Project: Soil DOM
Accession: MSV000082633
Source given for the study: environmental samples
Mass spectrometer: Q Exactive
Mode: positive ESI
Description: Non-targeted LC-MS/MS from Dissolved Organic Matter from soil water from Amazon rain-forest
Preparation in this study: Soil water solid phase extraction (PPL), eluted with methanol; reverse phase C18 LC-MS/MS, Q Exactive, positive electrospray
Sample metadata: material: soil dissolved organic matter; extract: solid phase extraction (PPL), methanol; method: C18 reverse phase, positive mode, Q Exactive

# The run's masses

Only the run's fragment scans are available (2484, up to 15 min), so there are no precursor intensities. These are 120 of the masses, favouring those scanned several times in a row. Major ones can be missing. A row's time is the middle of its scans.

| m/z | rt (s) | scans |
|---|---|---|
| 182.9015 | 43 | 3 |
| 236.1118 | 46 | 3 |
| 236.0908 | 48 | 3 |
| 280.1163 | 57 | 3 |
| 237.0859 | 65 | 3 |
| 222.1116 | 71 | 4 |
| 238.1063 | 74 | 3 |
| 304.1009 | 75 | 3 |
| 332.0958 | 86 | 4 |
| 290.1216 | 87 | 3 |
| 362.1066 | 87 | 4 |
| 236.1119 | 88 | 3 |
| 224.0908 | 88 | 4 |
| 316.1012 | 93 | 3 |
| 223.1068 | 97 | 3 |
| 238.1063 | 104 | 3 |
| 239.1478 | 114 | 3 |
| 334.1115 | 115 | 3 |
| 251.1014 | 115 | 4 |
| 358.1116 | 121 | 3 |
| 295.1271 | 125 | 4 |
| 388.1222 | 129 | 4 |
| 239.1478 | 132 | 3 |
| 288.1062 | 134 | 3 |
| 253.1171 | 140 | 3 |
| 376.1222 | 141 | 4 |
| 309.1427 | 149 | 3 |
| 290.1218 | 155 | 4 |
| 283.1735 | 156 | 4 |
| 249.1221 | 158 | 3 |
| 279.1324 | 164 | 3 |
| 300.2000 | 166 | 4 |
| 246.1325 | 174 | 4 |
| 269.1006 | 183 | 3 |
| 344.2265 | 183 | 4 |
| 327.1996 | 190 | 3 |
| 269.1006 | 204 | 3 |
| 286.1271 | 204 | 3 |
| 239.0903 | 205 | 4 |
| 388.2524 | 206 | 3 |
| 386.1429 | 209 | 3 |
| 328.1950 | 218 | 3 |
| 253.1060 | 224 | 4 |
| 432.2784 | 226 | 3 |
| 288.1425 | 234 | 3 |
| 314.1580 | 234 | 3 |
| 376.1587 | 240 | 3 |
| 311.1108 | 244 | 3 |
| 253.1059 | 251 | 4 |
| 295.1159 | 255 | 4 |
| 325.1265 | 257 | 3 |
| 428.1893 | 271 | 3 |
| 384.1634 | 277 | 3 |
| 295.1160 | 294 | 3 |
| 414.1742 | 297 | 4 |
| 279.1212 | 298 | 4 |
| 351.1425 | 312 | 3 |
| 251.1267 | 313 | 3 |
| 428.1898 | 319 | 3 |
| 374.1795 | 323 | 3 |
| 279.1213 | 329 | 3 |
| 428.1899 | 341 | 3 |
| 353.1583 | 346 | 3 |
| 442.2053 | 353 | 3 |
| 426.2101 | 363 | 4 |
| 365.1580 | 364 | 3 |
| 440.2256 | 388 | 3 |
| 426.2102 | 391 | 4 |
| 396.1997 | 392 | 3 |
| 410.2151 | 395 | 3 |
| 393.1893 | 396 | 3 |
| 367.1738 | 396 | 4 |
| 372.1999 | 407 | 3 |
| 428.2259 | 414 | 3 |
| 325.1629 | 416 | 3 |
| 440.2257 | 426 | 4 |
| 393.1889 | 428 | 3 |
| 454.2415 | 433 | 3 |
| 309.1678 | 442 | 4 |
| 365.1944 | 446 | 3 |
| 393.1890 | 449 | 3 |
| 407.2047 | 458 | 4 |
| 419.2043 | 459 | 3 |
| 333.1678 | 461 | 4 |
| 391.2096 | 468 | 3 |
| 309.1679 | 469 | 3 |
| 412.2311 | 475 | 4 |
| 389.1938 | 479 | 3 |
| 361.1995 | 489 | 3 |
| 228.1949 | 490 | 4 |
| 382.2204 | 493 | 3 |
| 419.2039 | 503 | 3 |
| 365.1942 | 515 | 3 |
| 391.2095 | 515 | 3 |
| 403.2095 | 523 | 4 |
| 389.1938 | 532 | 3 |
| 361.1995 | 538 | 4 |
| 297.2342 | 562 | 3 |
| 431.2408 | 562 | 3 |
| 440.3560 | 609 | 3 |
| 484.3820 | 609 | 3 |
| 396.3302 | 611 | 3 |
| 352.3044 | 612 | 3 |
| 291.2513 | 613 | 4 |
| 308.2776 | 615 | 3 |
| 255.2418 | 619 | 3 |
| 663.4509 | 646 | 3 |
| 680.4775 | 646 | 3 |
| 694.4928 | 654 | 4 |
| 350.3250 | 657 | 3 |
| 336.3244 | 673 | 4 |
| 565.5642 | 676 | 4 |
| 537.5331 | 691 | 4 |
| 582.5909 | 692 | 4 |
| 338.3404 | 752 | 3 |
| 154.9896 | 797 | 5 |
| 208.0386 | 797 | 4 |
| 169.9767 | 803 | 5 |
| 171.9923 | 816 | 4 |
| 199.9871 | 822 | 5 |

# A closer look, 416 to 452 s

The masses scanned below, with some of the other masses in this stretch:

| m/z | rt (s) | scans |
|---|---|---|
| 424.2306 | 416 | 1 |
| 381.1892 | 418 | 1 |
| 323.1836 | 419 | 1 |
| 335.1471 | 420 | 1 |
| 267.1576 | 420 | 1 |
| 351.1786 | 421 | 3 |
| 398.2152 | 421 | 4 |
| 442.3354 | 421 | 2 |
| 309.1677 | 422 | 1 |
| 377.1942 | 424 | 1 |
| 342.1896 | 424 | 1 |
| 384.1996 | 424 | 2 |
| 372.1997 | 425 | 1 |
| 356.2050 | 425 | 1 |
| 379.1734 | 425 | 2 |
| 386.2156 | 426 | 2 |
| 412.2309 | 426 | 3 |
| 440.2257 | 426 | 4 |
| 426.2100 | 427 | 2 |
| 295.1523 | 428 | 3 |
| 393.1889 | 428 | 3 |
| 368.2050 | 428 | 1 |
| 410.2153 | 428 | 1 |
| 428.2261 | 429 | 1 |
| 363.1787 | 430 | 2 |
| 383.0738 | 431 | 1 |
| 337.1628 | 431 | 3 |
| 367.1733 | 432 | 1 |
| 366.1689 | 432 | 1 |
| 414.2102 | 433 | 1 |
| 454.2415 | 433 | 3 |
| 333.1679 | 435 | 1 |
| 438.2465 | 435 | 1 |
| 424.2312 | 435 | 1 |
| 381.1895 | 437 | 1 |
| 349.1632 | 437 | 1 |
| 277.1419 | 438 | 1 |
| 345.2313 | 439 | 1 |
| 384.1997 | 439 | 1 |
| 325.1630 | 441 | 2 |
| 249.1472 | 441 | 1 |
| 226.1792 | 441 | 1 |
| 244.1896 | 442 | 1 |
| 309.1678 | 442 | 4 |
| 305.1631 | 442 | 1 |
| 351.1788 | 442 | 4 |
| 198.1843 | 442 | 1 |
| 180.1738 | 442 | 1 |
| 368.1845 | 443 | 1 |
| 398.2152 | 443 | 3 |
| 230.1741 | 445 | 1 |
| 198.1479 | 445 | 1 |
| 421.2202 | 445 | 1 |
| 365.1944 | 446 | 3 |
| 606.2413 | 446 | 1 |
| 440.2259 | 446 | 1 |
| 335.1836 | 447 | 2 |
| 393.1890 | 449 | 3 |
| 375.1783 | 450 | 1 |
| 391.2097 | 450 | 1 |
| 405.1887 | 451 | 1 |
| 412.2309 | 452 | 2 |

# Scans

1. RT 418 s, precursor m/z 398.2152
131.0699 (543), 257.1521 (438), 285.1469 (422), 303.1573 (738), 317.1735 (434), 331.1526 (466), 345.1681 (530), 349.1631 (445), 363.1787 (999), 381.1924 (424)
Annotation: C20H32NO7+; most likely C20H28O7 as [M+NH4]+. No structure assigned. Estimated probability 0.94.
Annotated peaks:
  363.1787 C20H27O6+ (H2O + NH3 lost)
  349.1631 C19H25O6+
  345.1681 C20H25O5+ (2 H2O + NH3 lost)
  331.1526 C19H23O5+
  317.1735 C19H25O4+
  303.1573 C18H23O4+
  285.1469 C18H21O3+
  257.1521 C17H21O2+
  131.0699 C6H11O3+

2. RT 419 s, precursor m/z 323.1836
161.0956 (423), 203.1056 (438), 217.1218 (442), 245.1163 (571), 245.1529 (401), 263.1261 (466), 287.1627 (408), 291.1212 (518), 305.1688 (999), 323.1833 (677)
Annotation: Tentative composition C18H27O5+. Estimated probability 0.81.
Annotated peaks:
  323.1833 C18H27O5+ (precursor)
  287.1627 C18H23O3+ (2 H2O lost)
  263.1261 C15H19O4+ (C3H8O lost)
  245.1529 C16H21O2+ (C2H6O3 lost)
  245.1163 C15H17O3+
  217.1218 C14H17O2+ (C4H10O3 lost)
  203.1056 C13H15O2+ (C5H12O3 lost)
  161.0956 C11H13O+ (C7H14O4 lost)

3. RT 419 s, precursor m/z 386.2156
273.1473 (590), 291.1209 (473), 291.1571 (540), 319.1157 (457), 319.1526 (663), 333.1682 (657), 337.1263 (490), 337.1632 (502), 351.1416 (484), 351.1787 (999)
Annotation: C19H32NO7+; most likely C19H28O7 as [M+NH4]+. No structure assigned. Estimated probability 0.98.
Annotated peaks:
  351.1787 C19H27O6+ (H2O + NH3 lost)
  337.1632 C18H25O6+
  333.1682 C19H25O5+ (2 H2O + NH3 lost)
  319.1526 C18H23O5+
  291.1571 C17H23O4+
  291.1209 C16H19O5+
  273.1473 C17H21O3+

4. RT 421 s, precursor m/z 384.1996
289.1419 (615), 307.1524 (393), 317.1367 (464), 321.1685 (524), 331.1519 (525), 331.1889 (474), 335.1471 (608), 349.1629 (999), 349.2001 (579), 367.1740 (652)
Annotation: C19H30NO7+; most likely C19H26O7 as [M+NH4]+. No structure assigned. Estimated probability 0.97.
Annotated peaks:
  367.1740 C19H27O7+ (NH3 lost)
  349.1629 C19H25O6+ (H2O + NH3 lost)
  335.1471 C18H23O6+
  331.1519 C19H23O5+ (2 H2O + NH3 lost)
  321.1685 C18H25O5+ (CH5NO2 lost)
  317.1367 C18H21O5+
  307.1524 C17H23O5+ (C2H7NO2 lost)
  289.1419 C17H21O4+

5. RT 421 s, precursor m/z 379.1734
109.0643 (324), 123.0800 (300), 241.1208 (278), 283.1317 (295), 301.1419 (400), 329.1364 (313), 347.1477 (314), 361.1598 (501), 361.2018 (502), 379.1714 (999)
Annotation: C20H27O7+; most likely C20H26O7 as [M+H]+. No structure assigned. Estimated probability 0.83.
Annotated peaks:
  379.1714 C20H27O7+ (precursor)
  347.1477 C19H23O6+ (CH4O lost)
  329.1364 C19H21O5+
  301.1419 C18H21O4+ (C2H6O3 lost)
  283.1317 C18H19O3+
  241.1208 C16H17O2+ (C4H10O5 lost)
  123.0800 C8H11O+
  109.0643 C7H9O+

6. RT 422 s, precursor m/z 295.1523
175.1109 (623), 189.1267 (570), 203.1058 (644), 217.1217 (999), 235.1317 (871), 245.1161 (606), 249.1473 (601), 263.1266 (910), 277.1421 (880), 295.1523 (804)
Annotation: Composition C16H23O5+; not identified further. Estimated probability 1.00.
Annotated peaks:
  295.1523 C16H23O5+ (precursor)
  277.1421 C16H21O4+ (H2O lost)
  263.1266 C15H19O4+ (CH4O lost)
  249.1473 C15H21O3+ (CH2O2 lost)
  245.1161 C15H17O3+
  235.1317 C14H19O3+ (C2H4O2 lost)
  217.1217 C14H17O2+ (C2H6O3 lost)
  203.1058 C13H15O2+ (C3H8O3 lost)
  189.1267 C13H17O+ (C3H6O4 lost)
  175.1109 C12H15O+ (C4H8O4 lost)

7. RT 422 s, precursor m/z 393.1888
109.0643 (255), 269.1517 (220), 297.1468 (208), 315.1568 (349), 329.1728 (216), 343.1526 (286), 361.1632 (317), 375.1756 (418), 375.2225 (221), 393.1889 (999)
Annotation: C21H29O7+; most likely C21H28O7 as [M+H]+. No structure assigned. Estimated probability 0.87.
Annotated peaks:
  393.1889 C21H29O7+ (precursor)
  361.1632 C20H25O6+ (CH4O lost)
  343.1526 C20H23O5+
  329.1728 C20H25O4+ (CH2O2 + H2O lost)
  315.1568 C19H23O4+ (C2H6O3 lost)
  297.1468 C19H21O3+
  269.1517 C18H21O2+ (C3H8O5 lost)
  109.0643 C7H9O+

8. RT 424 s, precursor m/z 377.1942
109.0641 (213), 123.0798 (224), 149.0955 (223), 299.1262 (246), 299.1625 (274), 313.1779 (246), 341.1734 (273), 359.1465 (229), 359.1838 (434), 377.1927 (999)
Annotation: Composition C21H29O6+; not identified further. Estimated probability 1.00.
Annotated peaks:
  377.1927 C21H29O6+ (precursor)
  359.1838 C21H27O5+ (H2O lost)
  341.1734 C21H25O4+ (2 H2O lost)
  313.1779 C20H25O3+ (CH2O2 + H2O lost)
  299.1625 C19H23O3+ (C2H6O3 lost)
  299.1262 C18H19O4+
  149.0955 C10H13O+
  123.0798 C8H11O+
  109.0641 C7H9O+

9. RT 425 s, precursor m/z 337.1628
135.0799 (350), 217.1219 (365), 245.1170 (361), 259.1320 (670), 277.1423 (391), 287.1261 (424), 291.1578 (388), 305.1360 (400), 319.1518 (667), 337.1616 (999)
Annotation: Composition C18H25O6+; not identified further. Estimated probability 1.00.
Annotated peaks:
  337.1616 C18H25O6+ (precursor)
  319.1518 C18H23O5+ (H2O lost)
  291.1578 C17H23O4+ (CH2O2 lost)
  287.1261 C17H19O4+
  277.1423 C16H21O4+ (C2H4O2 lost)
  259.1320 C16H19O3+ (C2H6O3 lost)
  245.1170 C15H17O3+ (C3H8O3 lost)
  217.1219 C14H17O2+ (C4H8O4 lost)
  135.0799 C9H11O+

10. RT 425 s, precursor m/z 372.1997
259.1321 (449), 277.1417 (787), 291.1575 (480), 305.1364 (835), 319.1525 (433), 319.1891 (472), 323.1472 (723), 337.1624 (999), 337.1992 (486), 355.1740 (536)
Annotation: C18H30NO7+; most likely C18H26O7 as [M+NH4]+. No structure assigned. Estimated probability 0.94. Class: Prenol lipids.
Annotated peaks:
  355.1740 C18H27O7+ (NH3 lost)
  337.1624 C18H25O6+ (H2O + NH3 lost)
  323.1472 C17H23O6+
  319.1525 C18H23O5+ (2 H2O + NH3 lost)
  305.1364 C17H21O5+
  291.1575 C17H23O4+
  277.1417 C16H21O4+
  259.1321 C16H19O3+

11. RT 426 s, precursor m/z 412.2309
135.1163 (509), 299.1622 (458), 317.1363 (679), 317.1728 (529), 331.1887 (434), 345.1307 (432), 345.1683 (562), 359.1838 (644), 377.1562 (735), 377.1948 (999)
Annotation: C21H34NO7+; most likely C21H30O7 as [M+NH4]+. No structure assigned. Estimated probability 0.95.
Annotated peaks:
  377.1948 C21H29O6+ (H2O + NH3 lost)
  359.1838 C21H27O5+ (2 H2O + NH3 lost)
  345.1683 C20H25O5+
  331.1887 C20H27O4+
  317.1728 C19H25O4+
  317.1363 C18H21O5+
  299.1622 C19H23O3+
  135.1163 C10H15+

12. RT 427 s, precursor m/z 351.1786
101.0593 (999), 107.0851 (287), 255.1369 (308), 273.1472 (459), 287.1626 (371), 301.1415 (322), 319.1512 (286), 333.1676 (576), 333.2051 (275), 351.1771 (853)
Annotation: Composition C19H27O6+; not identified further. Estimated probability 1.00.
Annotated peaks:
  351.1771 C19H27O6+ (precursor)
  333.1676 C19H25O5+ (H2O lost)
  301.1415 C18H21O4+
  287.1626 C18H23O3+ (CH2O2 + H2O lost)
  273.1472 C17H21O3+ (C2H6O3 lost)
  255.1369 C17H19O2+
  107.0851 C8H11+
  101.0593 C5H9O2+

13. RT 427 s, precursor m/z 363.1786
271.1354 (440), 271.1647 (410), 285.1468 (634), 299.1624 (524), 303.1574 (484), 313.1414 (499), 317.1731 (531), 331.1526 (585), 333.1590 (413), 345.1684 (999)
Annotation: Composition C20H27O6+; not identified further. Estimated probability 1.00.
Annotated peaks:
  345.1684 C20H25O5+ (H2O lost)
  331.1526 C19H23O5+ (CH4O lost)
  317.1731 C19H25O4+ (CH2O2 lost)
  313.1414 C19H21O4+
  303.1574 C18H23O4+ (C2H4O2 lost)
  299.1624 C19H23O3+ (CH2O2 + H2O lost)
  285.1468 C18H21O3+ (C2H6O3 lost)

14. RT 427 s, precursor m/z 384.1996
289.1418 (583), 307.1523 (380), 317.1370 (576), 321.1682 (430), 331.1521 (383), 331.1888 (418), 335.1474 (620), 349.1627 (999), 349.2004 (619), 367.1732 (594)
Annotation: C19H30NO7+; most likely C19H26O7 as [M+NH4]+. No structure assigned. Estimated probability 0.96.
Annotated peaks:
  367.1732 C19H27O7+ (NH3 lost)
  349.1627 C19H25O6+ (H2O + NH3 lost)
  335.1474 C18H23O6+
  331.1521 C19H23O5+ (2 H2O + NH3 lost)
  321.1682 C18H25O5+ (CH5NO2 lost)
  317.1370 C18H21O5+
  307.1523 C17H23O5+ (C2H7NO2 lost)
  289.1418 C17H21O4+

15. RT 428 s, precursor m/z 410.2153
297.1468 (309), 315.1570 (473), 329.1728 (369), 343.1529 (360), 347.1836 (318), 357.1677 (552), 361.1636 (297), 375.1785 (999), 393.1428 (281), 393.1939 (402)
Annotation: Comes out with scan 7, and together they fit one molecule, C21H28O7, as [M+H]+ there and [M+NH4]+ here. So this ion is probably C21H32NO7+.
Annotated peaks:
  375.1785 C21H27O6+ (H2O + NH3 lost)
  361.1636 C20H25O6+
  357.1677 C21H25O5+ (2 H2O + NH3 lost)
  347.1836 C20H27O5+ (CH5NO2 lost)
  343.1529 C20H23O5+
  329.1728 C20H25O4+
  315.1570 C19H23O4+
  297.1468 C19H21O3+

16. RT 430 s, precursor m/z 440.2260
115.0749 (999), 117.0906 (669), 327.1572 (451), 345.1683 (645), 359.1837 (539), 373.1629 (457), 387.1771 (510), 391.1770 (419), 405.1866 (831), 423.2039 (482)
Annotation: C22H34NO8+; most likely C22H30O8 as [M+NH4]+. No structure assigned. Estimated probability 0.96.
Annotated peaks:
  373.1629 C21H25O6+
  359.1837 C21H27O5+
  345.1683 C20H25O5+
  327.1572 C20H23O4+
  117.0906 C6H13O2+
  115.0749 C6H11O2+

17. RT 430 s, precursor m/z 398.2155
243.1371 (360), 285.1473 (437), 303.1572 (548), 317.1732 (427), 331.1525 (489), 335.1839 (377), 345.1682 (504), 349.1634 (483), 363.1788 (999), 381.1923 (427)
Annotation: C20H32NO7+; most likely C20H28O7 as [M+NH4]+. No structure assigned. Estimated probability 0.99.
Annotated peaks:
  363.1788 C20H27O6+ (H2O + NH3 lost)
  349.1634 C19H25O6+
  345.1682 C20H25O5+ (2 H2O + NH3 lost)
  335.1839 C19H27O5+ (CH5NO2 lost)
  331.1525 C19H23O5+
  317.1732 C19H25O4+
  303.1572 C18H23O4+
  285.1473 C18H21O3+

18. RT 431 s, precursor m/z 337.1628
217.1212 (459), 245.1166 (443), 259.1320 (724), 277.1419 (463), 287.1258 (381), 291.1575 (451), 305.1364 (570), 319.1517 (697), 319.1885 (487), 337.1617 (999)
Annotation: Composition C18H25O6+; not identified further. Estimated probability 1.00.
Annotated peaks:
  337.1617 C18H25O6+ (precursor)
  319.1517 C18H23O5+ (H2O lost)
  305.1364 C17H21O5+ (CH4O lost)
  291.1575 C17H23O4+ (CH2O2 lost)
  287.1258 C17H19O4+
  277.1419 C16H21O4+ (C2H4O2 lost)
  259.1320 C16H19O3+ (C2H6O3 lost)
  245.1166 C15H17O3+ (C3H8O3 lost)
  217.1212 C14H17O2+ (C4H8O4 lost)

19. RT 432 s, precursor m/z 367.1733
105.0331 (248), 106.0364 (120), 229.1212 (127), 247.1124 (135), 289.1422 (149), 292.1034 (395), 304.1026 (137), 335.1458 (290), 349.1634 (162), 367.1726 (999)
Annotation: Tentative composition C19H27O7+. Estimated probability 0.84.
Annotated peaks:
  367.1726 C19H27O7+ (precursor)
  349.1634 C19H25O6+ (H2O lost)
  289.1422 C17H21O4+ (C2H6O3 lost)
  229.1212 C15H17O2+ (C4H10O5 lost)
  105.0331 C7H5O+

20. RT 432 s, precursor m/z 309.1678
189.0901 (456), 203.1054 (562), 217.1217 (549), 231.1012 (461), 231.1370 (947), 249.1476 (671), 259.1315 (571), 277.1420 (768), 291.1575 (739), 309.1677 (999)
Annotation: Composition C17H25O5+; not identified further. Estimated probability 0.91.
Annotated peaks:
  309.1677 C17H25O5+ (precursor)
  291.1575 C17H23O4+ (H2O lost)
  277.1420 C16H21O4+ (CH4O lost)
  259.1315 C16H19O3+
  249.1476 C15H21O3+ (C2H4O2 lost)
  231.1370 C15H19O2+ (C2H6O3 lost)
  231.1012 C14H15O3+
  217.1217 C14H17O2+ (C3H8O3 lost)
  203.1054 C13H15O2+ (C4H10O3 lost)
  189.0901 C12H13O2+ (C5H12O3 lost)

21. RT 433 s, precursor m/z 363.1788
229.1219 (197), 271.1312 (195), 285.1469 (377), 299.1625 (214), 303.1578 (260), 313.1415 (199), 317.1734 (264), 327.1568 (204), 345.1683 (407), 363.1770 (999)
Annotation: Composition C20H27O6+; not identified further. Estimated probability 1.00.
Annotated peaks:
  363.1770 C20H27O6+ (precursor)
  345.1683 C20H25O5+ (H2O lost)
  327.1568 C20H23O4+ (2 H2O lost)
  317.1734 C19H25O4+ (CH2O2 lost)
  313.1415 C19H21O4+
  303.1578 C18H23O4+ (C2H4O2 lost)
  299.1625 C19H23O3+ (CH2O2 + H2O lost)
  285.1469 C18H21O3+ (C2H6O3 lost)
  271.1312 C17H19O3+ (C3H8O3 lost)
  229.1219 C15H17O2+ (C5H10O4 lost)

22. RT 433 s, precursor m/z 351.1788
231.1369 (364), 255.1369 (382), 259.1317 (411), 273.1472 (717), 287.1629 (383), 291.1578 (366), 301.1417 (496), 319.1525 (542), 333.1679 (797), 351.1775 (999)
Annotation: Composition C19H27O6+; not identified further. Estimated probability 1.00.
Annotated peaks:
  351.1775 C19H27O6+ (precursor)
  333.1679 C19H25O5+ (H2O lost)
  319.1525 C18H23O5+ (CH4O lost)
  301.1417 C18H21O4+
  291.1578 C17H23O4+ (C2H4O2 lost)
  287.1629 C18H23O3+ (CH2O2 + H2O lost)
  273.1472 C17H21O3+ (C2H6O3 lost)
  259.1317 C16H19O3+ (C3H8O3 lost)
  255.1369 C17H19O2+
  231.1369 C15H19O2+ (C4H8O4 lost)

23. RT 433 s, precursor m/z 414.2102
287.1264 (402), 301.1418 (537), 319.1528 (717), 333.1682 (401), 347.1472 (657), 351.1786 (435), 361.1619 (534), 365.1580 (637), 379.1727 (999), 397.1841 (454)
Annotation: C20H32NO8+; most likely C20H28O8 as [M+NH4]+. No structure assigned. Estimated probability 0.97.
Annotated peaks:
  397.1841 C20H29O8+ (NH3 lost)
  379.1727 C20H27O7+ (H2O + NH3 lost)
  365.1580 C19H25O7+
  361.1619 C20H25O6+ (2 H2O + NH3 lost)
  351.1786 C19H27O6+ (CH5NO2 lost)
  347.1472 C19H23O6+
  333.1682 C19H25O5+
  319.1528 C18H23O5+
  301.1418 C18H21O4+
  287.1264 C17H19O4+

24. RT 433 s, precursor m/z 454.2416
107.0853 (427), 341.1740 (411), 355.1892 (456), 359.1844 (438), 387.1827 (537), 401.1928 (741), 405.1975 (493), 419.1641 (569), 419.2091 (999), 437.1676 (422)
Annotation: C23H36NO8+; most likely C23H32O8 as [M+NH4]+. No structure assigned. Estimated probability 0.94.
Annotated peaks:
  359.1844 C21H27O5+
  355.1892 C22H27O4+
  341.1740 C21H25O4+
  107.0853 C8H11+

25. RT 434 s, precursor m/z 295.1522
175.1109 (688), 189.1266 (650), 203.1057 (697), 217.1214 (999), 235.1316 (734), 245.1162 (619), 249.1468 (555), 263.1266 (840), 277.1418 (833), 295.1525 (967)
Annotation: C16H23O5+; most likely C16H22O5 as [M+H]+. No structure assigned. Estimated probability 0.85.
Annotated peaks:
  295.1525 C16H23O5+ (precursor)
  277.1418 C16H21O4+ (H2O lost)
  263.1266 C15H19O4+ (CH4O lost)
  249.1468 C15H21O3+ (CH2O2 lost)
  245.1162 C15H17O3+
  235.1316 C14H19O3+ (C2H4O2 lost)
  217.1214 C14H17O2+ (C2H6O3 lost)
  203.1057 C13H15O2+ (C3H8O3 lost)
  189.1266 C13H17O+ (C3H6O4 lost)
  175.1109 C12H15O+ (C4H8O4 lost)

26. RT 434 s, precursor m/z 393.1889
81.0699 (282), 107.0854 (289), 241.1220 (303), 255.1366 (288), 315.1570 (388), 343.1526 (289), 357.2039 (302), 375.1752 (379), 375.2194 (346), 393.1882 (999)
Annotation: C21H29O7+; most likely C21H28O7 as [M+H]+. No structure assigned. Estimated probability 0.73. Class: Prenol lipids.
Chance of each structure for C21H28O7 [M+H]+:
  7% COC1=C(C)C2CC(=O)OC3C(O)C4C(C)CC(O)C(=O)C4(C)C(C1=O)C23C
  3% Nothospondin, COC1=C(C)C2CC(=O)OC3CC4C(C)C(O)C(O)C(=O)C4(C)C(C1=O)C32C
  90% not listed
Annotated peaks:
  393.1882 C21H29O7+ (precursor)
  343.1526 C20H23O5+
  315.1570 C19H23O4+ (C2H6O3 lost)
  255.1366 C17H19O2+ (C4H10O5 lost)
  241.1220 C16H17O2+ (C5H12O5 lost)
  107.0854 C8H11+
  81.0699 C6H9+

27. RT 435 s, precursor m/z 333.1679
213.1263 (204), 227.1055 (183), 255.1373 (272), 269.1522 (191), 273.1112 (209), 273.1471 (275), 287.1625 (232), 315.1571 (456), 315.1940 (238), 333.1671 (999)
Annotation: Composition C19H25O5+; not identified further. Estimated probability 1.00.
Annotated peaks:
  333.1671 C19H25O5+ (precursor)
  315.1571 C19H23O4+ (H2O lost)
  287.1625 C18H23O3+ (CH2O2 lost)
  273.1471 C17H21O3+ (C2H4O2 lost)
  273.1112 C16H17O4+ (C3H8O lost)
  269.1522 C18H21O2+ (CH2O2 + H2O lost)
  255.1373 C17H19O2+ (C2H6O3 lost)
  227.1055 C15H15O2+ (C4H10O3 lost)
  213.1263 C15H17O+ (C4H8O4 lost)

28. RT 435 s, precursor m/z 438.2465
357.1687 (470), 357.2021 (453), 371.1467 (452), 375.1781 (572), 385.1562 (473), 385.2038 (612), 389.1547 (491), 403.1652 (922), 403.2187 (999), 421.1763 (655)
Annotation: C23H36NO7+; most likely C23H32O7 as [M+NH4]+. No structure assigned. A better scan would help confirm this. Estimated probability 0.89.
Annotated peaks:
  375.1781 C21H27O6+
  357.1687 C21H25O5+

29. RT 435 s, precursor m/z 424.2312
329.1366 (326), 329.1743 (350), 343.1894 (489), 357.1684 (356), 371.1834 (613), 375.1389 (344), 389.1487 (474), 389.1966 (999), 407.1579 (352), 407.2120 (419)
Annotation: C22H34NO7+; most likely C22H30O7 as [M+NH4]+. No structure assigned. Estimated probability 0.94.
Annotated peaks:
  371.1834 C22H27O5+ (2 H2O + NH3 lost)
  357.1684 C21H25O5+
  343.1894 C21H27O4+
  329.1743 C20H25O4+
  329.1366 C19H21O5+

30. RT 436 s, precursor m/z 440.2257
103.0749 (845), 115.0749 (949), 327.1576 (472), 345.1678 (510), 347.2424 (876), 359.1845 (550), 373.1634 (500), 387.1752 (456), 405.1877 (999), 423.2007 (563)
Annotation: Composition C22H34NO8+; not identified further. Estimated probability 0.99.
Annotated peaks:
  423.2007 C22H31O8+ (NH3 lost)
  373.1634 C21H25O6+
  359.1845 C21H27O5+
  345.1678 C20H25O5+
  327.1576 C20H23O4+
  115.0749 C6H11O2+
  103.0749 C5H11O2+

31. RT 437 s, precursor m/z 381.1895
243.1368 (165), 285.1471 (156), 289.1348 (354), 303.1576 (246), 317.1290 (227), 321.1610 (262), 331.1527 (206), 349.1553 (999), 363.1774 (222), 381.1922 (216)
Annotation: Tentative composition C20H29O7+. Estimated probability 0.51.
Annotated peaks:
  381.1922 C20H29O7+ (precursor)
  331.1527 C19H23O5+
  303.1576 C18H23O4+ (C2H6O3 lost)
  285.1471 C18H21O3+
  243.1368 C16H19O2+ (C4H10O5 lost)

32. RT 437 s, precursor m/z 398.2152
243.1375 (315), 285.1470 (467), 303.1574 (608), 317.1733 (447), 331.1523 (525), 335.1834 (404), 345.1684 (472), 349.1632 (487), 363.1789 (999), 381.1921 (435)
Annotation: C20H32NO7+; most likely C20H28O7 as [M+NH4]+. No structure assigned. Estimated probability 0.98.
Annotated peaks:
  363.1789 C20H27O6+ (H2O + NH3 lost)
  349.1632 C19H25O6+
  345.1684 C20H25O5+ (2 H2O + NH3 lost)
  335.1834 C19H27O5+ (CH5NO2 lost)
  331.1523 C19H23O5+
  317.1733 C19H25O4+
  303.1574 C18H23O4+
  285.1470 C18H21O3+

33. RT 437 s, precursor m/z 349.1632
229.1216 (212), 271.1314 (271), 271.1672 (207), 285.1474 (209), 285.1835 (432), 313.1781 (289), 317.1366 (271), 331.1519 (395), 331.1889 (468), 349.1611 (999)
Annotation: C19H25O6+; most likely C19H24O6 as [M+H]+. No structure assigned. Estimated probability 0.82.
Annotated peaks:
  349.1611 C19H25O6+ (precursor)
  331.1519 C19H23O5+ (H2O lost)
  317.1366 C18H21O5+ (CH4O lost)
  285.1474 C18H21O3+ (CH2O2 + H2O lost)
  271.1672 C18H23O2+ (CH2O4 lost)
  271.1314 C17H19O3+ (C2H6O3 lost)
  229.1216 C15H17O2+ (C4H8O4 lost)

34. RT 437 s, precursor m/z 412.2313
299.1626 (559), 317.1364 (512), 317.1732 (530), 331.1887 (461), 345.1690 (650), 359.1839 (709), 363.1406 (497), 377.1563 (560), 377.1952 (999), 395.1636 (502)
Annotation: C21H34NO7+; most likely C21H30O7 as [M+NH4]+. No structure assigned. Estimated probability 0.95.
Annotated peaks:
  377.1952 C21H29O6+ (H2O + NH3 lost)
  359.1839 C21H27O5+ (2 H2O + NH3 lost)
  345.1690 C20H25O5+
  331.1887 C20H27O4+
  317.1732 C19H25O4+
  317.1364 C18H21O5+
  299.1626 C19H23O3+

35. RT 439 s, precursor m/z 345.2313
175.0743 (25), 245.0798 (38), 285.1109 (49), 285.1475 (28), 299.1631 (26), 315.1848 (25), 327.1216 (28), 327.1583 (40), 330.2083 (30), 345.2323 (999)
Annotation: Unassigned.

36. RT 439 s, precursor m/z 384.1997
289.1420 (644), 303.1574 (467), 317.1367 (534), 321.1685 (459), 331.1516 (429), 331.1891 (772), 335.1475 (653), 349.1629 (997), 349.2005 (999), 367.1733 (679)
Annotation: C19H30NO7+; most likely C19H26O7 as [M+NH4]+. No structure assigned. Estimated probability 0.97.
Annotated peaks:
  367.1733 C19H27O7+ (NH3 lost)
  349.1629 C19H25O6+ (H2O + NH3 lost)
  335.1475 C18H23O6+
  331.1516 C19H23O5+ (2 H2O + NH3 lost)
  321.1685 C18H25O5+ (CH5NO2 lost)
  317.1367 C18H21O5+
  303.1574 C18H23O4+
  289.1420 C17H21O4+

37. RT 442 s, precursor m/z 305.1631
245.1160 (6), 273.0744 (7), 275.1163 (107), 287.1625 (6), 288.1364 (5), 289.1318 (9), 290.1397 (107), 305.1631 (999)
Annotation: C20H21N2O+; most likely C20H20N2O as [M+H]+. No structure assigned. Estimated probability 0.77.
Chance of each structure for C20H20N2O [M+H]+:
  12% Cc1coc2c3ccc4c(c3c3[nH]cnc3c12)CCCC4(C)C
  88% not listed
Annotated peaks:
  305.1631 C20H21N2O+ (precursor)
  290.1397 C19H18N2O+•
  289.1318 C19H17N2O+ (CH4 lost)
  288.1364 C20H18NO+ (NH3 lost)
  275.1163 C18H15N2O+ (C2H6 lost)

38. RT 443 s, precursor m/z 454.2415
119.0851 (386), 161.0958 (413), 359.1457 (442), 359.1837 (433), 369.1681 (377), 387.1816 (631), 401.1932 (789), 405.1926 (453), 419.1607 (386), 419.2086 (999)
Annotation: C23H36NO8+; most likely C23H32O8 as [M+NH4]+. No structure assigned. Estimated probability 0.93.
Annotated peaks:
  401.1932 C23H29O6+ (2 H2O + NH3 lost)
  369.1681 C22H25O5+
  359.1837 C21H27O5+
  161.0958 C11H13O+
  119.0851 C9H11+

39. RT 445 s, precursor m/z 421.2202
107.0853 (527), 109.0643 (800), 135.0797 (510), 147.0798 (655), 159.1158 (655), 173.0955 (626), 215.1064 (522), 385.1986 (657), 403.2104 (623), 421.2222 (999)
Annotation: Tentative composition C23H33O7+. Estimated probability 0.89.
Annotated peaks:
  421.2222 C23H33O7+ (precursor)
  403.2104 C23H31O6+ (H2O lost)
  385.1986 C23H29O5+ (2 H2O lost)
  215.1064 C14H15O2+
  173.0955 C12H13O+
  159.1158 C12H15+
  147.0798 C10H11O+
  135.0797 C9H11O+
  109.0643 C7H9O+
  107.0853 C8H11+

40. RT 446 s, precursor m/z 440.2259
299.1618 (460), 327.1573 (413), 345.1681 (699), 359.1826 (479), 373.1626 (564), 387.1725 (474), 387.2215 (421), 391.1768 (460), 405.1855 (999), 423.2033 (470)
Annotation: C22H34NO8+; most likely C22H30O8 as [M+NH4]+. No structure assigned. Estimated probability 0.93.
Annotated peaks:
  373.1626 C21H25O6+
  359.1826 C21H27O5+
  345.1681 C20H25O5+
  327.1573 C20H23O4+

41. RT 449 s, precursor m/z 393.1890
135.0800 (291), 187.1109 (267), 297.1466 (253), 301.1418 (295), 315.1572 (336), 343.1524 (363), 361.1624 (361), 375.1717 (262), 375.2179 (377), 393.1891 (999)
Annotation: C21H29O7+; most likely C21H28O7 as [M+H]+. No structure assigned. Estimated probability 0.80.
Annotated peaks:
  393.1891 C21H29O7+ (precursor)
  361.1624 C20H25O6+ (CH4O lost)
  343.1524 C20H23O5+
  315.1572 C19H23O4+ (C2H6O3 lost)
  301.1418 C18H21O4+ (C3H8O3 lost)
  297.1466 C19H21O3+
  187.1109 C13H15O+
  135.0800 C9H11O+

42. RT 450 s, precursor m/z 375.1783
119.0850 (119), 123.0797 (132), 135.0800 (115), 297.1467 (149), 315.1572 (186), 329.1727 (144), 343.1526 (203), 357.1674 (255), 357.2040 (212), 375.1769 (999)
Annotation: Comes out with scan 41, and together they fit one molecule, C21H28O7, as [M+H]+ there and [M+H-H2O]+ here. So this ion is probably C21H27O6+.
Annotated peaks:
  375.1769 C21H27O6+ (precursor)
  357.1674 C21H25O5+ (H2O lost)
  343.1526 C20H23O5+ (CH4O lost)
  329.1727 C20H25O4+ (CH2O2 lost)
  315.1572 C19H23O4+ (C2H4O2 lost)
  297.1467 C19H21O3+ (C2H6O3 lost)
  135.0800 C9H11O+
  123.0797 C8H11O+
  119.0850 C9H11+

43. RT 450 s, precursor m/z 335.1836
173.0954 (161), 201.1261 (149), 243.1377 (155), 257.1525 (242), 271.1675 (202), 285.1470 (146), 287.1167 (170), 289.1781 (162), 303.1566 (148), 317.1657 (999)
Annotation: Neutral losses: CH4O to 303.1566, CH2O2 to 289.1781, CH2O2 + H2O to 271.1675.

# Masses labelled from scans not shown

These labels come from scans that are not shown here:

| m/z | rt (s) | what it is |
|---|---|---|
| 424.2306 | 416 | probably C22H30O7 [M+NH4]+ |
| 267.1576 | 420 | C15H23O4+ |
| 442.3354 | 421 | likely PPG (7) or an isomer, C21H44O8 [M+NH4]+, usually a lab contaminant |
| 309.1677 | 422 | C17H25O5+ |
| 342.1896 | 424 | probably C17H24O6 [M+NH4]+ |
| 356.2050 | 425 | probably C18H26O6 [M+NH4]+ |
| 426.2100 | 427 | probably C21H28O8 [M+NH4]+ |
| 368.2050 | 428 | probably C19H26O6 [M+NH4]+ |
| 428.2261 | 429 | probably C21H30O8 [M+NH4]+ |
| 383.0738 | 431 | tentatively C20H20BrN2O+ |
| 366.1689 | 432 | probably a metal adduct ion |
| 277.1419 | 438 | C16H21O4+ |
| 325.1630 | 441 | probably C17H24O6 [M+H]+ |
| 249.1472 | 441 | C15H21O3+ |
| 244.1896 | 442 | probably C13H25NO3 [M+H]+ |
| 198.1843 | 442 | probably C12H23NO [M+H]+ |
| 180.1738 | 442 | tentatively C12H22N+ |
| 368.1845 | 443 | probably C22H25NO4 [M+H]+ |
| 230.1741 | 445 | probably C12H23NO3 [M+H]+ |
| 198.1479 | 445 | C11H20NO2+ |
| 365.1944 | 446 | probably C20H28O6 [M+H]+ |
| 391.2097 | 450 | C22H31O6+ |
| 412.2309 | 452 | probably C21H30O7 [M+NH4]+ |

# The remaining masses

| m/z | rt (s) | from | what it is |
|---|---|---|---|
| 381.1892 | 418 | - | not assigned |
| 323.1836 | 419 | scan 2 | tentatively C18H27O5+ |
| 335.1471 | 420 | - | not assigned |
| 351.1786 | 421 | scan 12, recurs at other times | C19H27O6+ (perhaps background, or a peak's tail) |
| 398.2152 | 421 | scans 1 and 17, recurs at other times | probably C20H28O7 [M+NH4]+ (perhaps background, or a peak's tail) |
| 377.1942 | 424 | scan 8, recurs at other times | C21H29O6+ (perhaps background, or a peak's tail) |
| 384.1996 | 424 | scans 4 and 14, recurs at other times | probably C19H26O7 [M+NH4]+ (perhaps background, or a peak's tail) |
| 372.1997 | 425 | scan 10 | probably C18H26O7 [M+NH4]+ |
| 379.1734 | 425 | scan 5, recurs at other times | probably C20H26O7 [M+H]+ (perhaps background, or a peak's tail) |
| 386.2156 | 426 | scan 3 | probably C19H28O7 [M+NH4]+ |
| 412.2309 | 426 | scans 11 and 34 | probably C21H30O7 [M+NH4]+ |
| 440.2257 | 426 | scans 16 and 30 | probably C22H30O8 [M+NH4]+ |
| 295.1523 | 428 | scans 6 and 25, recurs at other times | probably C16H22O5 [M+H]+ (perhaps background, or a peak's tail) |
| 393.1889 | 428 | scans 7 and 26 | probably C21H28O7 [M+H]+ |
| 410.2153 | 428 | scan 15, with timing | probably [M+NH4]+ of the molecule that gives 393.1889 (C21H28O7) |
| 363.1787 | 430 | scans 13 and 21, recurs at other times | C20H27O6+ (perhaps background, or a peak's tail) |
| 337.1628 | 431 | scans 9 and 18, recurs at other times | C18H25O6+ (perhaps background, or a peak's tail) |
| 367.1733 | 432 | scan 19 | tentatively C19H27O7+ |
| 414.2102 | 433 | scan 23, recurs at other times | probably C20H28O8 [M+NH4]+ (perhaps background, or a peak's tail) |
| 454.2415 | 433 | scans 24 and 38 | probably C23H32O8 [M+NH4]+ |
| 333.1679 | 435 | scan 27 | C19H25O5+ |
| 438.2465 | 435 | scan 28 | probably C23H32O7 [M+NH4]+ |
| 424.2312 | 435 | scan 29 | probably C22H30O7 [M+NH4]+ |
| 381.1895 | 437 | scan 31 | tentatively C20H29O7+ |
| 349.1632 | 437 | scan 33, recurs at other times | probably C19H24O6 [M+H]+ (perhaps background, or a peak's tail) |
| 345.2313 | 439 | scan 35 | not assigned |
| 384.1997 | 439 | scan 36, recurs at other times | probably C19H26O7 [M+NH4]+ (perhaps background, or a peak's tail) |
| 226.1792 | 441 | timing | probably [M+H-H2O]+ of the molecule that gives 244.1896 (C13H25NO3) |
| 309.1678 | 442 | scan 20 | C17H25O5+ |
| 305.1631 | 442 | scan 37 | probably C20H20N2O [M+H]+ |
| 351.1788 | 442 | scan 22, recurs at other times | C19H27O6+ (perhaps background, or a peak's tail) |
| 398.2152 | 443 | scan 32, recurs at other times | probably C20H28O7 [M+NH4]+ (perhaps background, or a peak's tail) |
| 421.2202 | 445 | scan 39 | tentatively C23H33O7+ |
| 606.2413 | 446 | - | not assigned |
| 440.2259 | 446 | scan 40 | probably C22H30O8 [M+NH4]+ |
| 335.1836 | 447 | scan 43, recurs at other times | not assigned (perhaps background, or a peak's tail) |
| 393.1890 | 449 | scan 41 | probably C21H28O7 [M+H]+ |
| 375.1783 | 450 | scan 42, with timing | probably [M+H-H2O]+ of the molecule that gives 393.1890 (C21H28O7) |
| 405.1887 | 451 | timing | probably [M+H-H2O]+ of the molecule that gives 440.2259 (C22H30O8) |

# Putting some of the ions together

- At 428 s, 2 masses probably come from one molecule, C21H28O7: 393.1889 [M+H]+ and 410.2153 [M+NH4]+.
- At 442 s, 2 masses probably come from one molecule, C13H25NO3: 244.1896 [M+H]+ and 226.1792 [M+H-H2O]+.
- At 446 s, 2 masses probably come from one molecule, C22H30O8: 440.2259 [M+NH4]+ and 405.1887 [M+H-H2O]+.
- At 449 s, 2 masses probably come from one molecule, C21H28O7: 393.1890 [M+H]+ and 375.1783 [M+H-H2O]+.